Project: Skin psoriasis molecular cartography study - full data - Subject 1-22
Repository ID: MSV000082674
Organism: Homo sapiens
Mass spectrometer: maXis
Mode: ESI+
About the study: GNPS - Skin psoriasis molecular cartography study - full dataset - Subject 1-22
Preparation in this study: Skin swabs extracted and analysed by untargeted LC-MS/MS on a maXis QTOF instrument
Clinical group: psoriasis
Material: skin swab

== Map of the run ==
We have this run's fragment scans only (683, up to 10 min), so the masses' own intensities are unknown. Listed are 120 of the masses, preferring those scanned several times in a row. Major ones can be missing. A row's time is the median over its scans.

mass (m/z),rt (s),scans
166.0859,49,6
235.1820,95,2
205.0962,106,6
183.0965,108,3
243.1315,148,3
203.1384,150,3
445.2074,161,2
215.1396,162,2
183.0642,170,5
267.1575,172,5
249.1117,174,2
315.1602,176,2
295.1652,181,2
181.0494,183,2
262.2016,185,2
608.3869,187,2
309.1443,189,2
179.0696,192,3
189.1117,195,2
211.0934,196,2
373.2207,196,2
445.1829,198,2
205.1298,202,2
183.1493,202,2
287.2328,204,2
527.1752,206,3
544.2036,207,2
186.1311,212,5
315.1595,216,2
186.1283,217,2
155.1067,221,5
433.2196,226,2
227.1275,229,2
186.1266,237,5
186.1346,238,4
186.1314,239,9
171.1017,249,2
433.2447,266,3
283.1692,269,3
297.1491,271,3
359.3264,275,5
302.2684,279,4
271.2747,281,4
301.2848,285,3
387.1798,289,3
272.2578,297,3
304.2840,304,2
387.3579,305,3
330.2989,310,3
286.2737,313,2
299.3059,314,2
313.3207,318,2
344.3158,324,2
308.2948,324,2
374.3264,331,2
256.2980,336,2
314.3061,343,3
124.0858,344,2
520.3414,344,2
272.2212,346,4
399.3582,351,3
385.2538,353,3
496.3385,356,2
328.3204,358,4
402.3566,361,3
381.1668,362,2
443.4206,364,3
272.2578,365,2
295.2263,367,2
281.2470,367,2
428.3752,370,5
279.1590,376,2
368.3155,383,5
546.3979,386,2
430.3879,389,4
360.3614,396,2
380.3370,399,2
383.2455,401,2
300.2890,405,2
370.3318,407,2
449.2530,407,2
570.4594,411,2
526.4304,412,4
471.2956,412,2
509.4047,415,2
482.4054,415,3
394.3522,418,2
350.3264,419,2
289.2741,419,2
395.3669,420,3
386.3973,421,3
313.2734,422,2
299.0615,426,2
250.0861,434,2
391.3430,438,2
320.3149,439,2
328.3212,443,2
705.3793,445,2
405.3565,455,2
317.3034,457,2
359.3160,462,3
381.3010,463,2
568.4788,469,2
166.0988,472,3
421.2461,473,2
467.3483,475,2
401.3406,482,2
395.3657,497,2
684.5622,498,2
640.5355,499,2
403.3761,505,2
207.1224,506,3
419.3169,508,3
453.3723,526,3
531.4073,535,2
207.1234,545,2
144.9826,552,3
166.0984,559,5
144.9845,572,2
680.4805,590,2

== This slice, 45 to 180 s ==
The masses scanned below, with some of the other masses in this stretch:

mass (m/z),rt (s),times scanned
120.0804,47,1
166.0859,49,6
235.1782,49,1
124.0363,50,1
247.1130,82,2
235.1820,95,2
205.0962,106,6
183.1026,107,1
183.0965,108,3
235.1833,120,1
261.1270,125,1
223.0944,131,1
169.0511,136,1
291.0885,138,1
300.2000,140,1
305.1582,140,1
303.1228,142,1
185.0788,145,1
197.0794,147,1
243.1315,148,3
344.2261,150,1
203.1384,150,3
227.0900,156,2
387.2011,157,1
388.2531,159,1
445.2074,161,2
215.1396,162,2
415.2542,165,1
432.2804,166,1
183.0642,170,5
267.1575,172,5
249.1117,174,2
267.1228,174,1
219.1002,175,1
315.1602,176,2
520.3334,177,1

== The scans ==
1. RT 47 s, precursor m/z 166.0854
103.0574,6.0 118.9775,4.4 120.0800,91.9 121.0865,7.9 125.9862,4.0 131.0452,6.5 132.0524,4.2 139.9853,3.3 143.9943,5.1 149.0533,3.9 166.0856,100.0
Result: Likely Phenylalanine, NC(Cc1ccccc1)C(=O)O (C9H11NO2, [M+H]+). This scan alone may not settle the call.
Structure candidates for C9H11NO2 [M+H]+, most likely first: Phenylalanine, NC(Cc1ccccc1)C(=O)O (0.88) | none of these (0.12)
Annotated peaks: m/z 166.0856 precursor | m/z 120.0800 C8H10N+ phenylalanine immonium

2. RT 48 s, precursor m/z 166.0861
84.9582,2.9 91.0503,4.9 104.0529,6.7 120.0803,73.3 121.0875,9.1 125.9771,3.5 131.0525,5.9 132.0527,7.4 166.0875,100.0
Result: Ion C9H12NO2+, likely [M+H]+ of C9H11NO2; structure open. This scan alone may not settle the call.
Annotated peaks: m/z 166.0875 precursor | m/z 121.0875 C8H11N+• | m/z 120.0803 C8H10N+ (CH2O2 lost)

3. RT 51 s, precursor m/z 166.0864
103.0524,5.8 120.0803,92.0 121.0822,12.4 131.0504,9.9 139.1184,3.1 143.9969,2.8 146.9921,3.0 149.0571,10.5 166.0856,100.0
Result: Likely Phenylalanine, NC(Cc1ccccc1)C(=O)O (C9H11NO2, [M+H]+). This scan alone may not settle the call.
Structure candidates for C9H11NO2 [M+H]+, most likely first: Phenylalanine, NC(Cc1ccccc1)C(=O)O (0.78) | none of these (0.22)
Annotated peaks: m/z 166.0856 precursor | m/z 120.0803 C8H10N+ phenylalanine immonium

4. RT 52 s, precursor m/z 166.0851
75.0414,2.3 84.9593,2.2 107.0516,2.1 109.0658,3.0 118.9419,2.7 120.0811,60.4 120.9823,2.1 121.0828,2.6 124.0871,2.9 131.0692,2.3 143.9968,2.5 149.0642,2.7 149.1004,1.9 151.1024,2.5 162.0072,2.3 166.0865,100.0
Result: Ion C9H12NO2+, likely [M+H]+ of C9H11NO2; structure open. This scan alone may not settle the call.
Structure candidates, most likely first: Phenylalanine, NC(Cc1ccccc1)C(=O)O as [M+H]+ (0.28) | Cinnamic acid, O=C(O)C=Cc1ccccc1 as [M+NH4]+ (0.05) | none of these (0.67)
Annotated peaks: m/z 166.0865 precursor | m/z 120.0811 C8H10N+ (CH2O2 lost) | m/z 109.0658 C7H9O+ (C2H3NO lost)

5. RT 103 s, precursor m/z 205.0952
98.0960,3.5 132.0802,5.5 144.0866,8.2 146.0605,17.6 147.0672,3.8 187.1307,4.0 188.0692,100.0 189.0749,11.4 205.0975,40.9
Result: Likely Tryptophan, NC(Cc1c[nH]c2ccccc12)C(=O)O (C11H12N2O2, [M+H]+).
Structure candidates for C11H12N2O2 [M+H]+, most likely first: Tryptophan, NC(Cc1c[nH]c2ccccc12)C(=O)O (0.81) | none of these (0.19)
Annotated peaks: m/z 205.0975 precursor | m/z 188.0692 C11H10NO2+ (NH3 lost) | m/z 146.0605 C9H8NO+ (C2H5NO lost) | m/z 132.0802 C9H10N+ (*Cc1c[nH]c2ccccc12)

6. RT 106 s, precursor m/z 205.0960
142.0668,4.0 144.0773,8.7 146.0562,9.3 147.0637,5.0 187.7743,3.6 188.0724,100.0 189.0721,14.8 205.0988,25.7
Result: Best ion formula, uncertain: C11H13N2O2+. This scan alone may not settle the call.

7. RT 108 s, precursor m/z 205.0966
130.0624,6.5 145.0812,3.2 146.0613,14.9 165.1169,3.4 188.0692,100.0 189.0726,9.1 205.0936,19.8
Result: Likely Tryptophan, NC(Cc1c[nH]c2ccccc12)C(=O)O (C11H12N2O2, [M+H]+). This scan alone may not settle the call.
Structure candidates for C11H12N2O2 [M+H]+, most likely first: Tryptophan, NC(Cc1c[nH]c2ccccc12)C(=O)O (0.72) | none of these (0.28)
Annotated peaks: m/z 188.0692 C11H10NO2+ (NH3 lost)

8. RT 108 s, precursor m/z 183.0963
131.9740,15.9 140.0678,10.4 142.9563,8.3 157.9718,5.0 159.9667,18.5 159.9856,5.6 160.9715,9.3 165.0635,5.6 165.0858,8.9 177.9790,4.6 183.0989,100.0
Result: Likely inorganic or metal-containing ion. This scan alone may not settle the call.

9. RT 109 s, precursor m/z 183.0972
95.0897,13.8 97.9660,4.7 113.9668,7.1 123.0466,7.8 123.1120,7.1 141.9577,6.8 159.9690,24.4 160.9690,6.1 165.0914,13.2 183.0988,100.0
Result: Best ion formula, uncertain: C6H11N6O+. This scan alone may not settle the call.

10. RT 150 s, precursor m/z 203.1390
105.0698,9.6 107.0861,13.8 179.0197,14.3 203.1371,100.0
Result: Ion C9H19N2O3+, likely [M+H]+ of C9H18N2O3; structure open. This scan alone may not settle the call.
Annotated peaks: m/z 203.1371 precursor | m/z 107.0861 C8H11+ | m/z 105.0698 C8H9+

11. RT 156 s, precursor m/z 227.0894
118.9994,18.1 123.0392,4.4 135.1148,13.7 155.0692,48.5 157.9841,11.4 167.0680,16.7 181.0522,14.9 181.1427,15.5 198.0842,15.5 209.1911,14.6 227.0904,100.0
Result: Ion formula C11H15O5+; adduct and structure open. This scan alone may not settle the call.

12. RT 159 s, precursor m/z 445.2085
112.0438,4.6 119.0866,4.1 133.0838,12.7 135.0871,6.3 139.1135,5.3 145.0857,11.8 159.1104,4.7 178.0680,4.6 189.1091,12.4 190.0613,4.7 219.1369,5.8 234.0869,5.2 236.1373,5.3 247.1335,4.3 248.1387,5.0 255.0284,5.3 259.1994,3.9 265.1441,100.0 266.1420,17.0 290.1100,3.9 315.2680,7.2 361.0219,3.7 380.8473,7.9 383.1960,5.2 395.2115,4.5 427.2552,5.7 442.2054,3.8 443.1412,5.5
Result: Ion C21H33O10+, likely [M+H]+ of C21H32O10; structure open. This scan alone may not settle the call.
Structure candidates for C21H32O10 [M+H]+, most likely first: dihydrophaseic acid 4-O-glucoside, CC(C=CC1(O)C2(C)COC1(C)CC(OC1OC(CO)C(O)C(O)C1O)C2)=CC(=O)O (0.19) | none of these (0.81)
Annotated peaks: m/z 265.1441 C15H21O4+ | m/z 247.1335 C15H19O3+ | m/z 219.1369 C14H19O2+ | m/z 145.0857 C7H13O3+ | m/z 119.0866 C9H11+

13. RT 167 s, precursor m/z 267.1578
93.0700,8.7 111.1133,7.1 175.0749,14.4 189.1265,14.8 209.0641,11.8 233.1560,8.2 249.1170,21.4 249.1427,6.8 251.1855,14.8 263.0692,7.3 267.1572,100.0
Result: Best ion formula, uncertain: C15H23O4+. This scan alone may not settle the call.

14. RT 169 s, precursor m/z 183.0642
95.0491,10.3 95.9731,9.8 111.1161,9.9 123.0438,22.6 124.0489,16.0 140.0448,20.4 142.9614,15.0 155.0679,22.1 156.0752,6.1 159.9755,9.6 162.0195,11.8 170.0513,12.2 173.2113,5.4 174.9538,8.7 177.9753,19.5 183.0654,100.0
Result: Ion C9H11O4+, likely [M+H]+ of C9H10O4; structure open.

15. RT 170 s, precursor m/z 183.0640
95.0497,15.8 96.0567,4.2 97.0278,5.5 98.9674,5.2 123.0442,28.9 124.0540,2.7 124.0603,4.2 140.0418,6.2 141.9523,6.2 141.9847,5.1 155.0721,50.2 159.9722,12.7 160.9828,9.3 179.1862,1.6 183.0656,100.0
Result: Likely Syringaldehyde, COc1cc(C=O)cc(OC)c1O (C9H10O4, [M+H]+).

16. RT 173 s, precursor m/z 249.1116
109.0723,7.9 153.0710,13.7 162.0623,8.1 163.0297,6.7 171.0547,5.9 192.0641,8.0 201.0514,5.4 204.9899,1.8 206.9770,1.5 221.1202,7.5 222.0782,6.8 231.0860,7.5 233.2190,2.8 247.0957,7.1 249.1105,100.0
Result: Best ion formula, uncertain: C12H18NaO4+. This scan alone may not settle the call.

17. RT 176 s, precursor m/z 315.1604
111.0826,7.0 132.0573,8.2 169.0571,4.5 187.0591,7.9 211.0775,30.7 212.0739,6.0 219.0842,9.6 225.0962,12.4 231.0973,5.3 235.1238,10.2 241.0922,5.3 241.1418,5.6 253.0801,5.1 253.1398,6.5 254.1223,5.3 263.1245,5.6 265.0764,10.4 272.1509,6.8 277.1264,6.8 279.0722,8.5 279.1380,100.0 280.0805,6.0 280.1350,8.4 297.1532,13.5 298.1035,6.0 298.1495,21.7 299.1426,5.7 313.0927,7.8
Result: Ion C19H23O4+, likely [M+H]+ of C19H22O4; structure open. This scan alone may not settle the call.
Annotated peaks: m/z 279.1380 C19H19O2+ (2 H2O lost)

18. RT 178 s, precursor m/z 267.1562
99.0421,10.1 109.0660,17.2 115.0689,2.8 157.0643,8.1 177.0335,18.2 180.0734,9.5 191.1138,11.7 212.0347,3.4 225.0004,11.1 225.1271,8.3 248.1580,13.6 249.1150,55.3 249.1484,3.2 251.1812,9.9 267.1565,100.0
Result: Ion formula C13H24NaO4+; adduct and structure open. This scan alone may not settle the call.

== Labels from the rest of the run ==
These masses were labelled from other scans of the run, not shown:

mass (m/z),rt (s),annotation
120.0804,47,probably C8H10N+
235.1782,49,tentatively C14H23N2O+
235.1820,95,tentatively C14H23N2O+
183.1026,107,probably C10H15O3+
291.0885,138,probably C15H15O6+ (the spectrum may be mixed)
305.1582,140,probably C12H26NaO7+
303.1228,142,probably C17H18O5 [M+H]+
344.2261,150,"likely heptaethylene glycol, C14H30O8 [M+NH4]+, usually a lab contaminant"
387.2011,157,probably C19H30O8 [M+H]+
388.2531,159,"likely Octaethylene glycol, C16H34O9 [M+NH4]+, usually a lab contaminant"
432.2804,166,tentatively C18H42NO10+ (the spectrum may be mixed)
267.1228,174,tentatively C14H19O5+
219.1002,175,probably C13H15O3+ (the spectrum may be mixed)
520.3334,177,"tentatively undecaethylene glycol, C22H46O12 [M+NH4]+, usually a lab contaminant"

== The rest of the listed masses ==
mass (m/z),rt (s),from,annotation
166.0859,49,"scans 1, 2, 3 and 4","likely Phenylalanine, C9H11NO2 [M+H]+"
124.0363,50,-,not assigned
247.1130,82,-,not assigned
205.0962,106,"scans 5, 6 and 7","likely Tryptophan, C11H12N2O2 [M+H]+"
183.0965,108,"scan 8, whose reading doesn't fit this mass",not assigned
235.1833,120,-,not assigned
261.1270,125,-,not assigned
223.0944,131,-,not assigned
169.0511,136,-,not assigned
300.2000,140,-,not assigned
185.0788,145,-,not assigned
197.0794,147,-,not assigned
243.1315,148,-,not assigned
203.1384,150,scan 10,probably C9H18N2O3 [M+H]+
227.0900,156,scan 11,probably C11H15O5+
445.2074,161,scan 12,probably C21H32O10 [M+H]+
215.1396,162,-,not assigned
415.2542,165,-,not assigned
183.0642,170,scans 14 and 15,"likely Syringaldehyde, C9H10O4 [M+H]+"
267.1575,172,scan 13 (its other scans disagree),tentatively C15H23O4+
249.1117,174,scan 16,tentatively C12H18NaO4+
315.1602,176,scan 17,probably C19H22O4 [M+H]+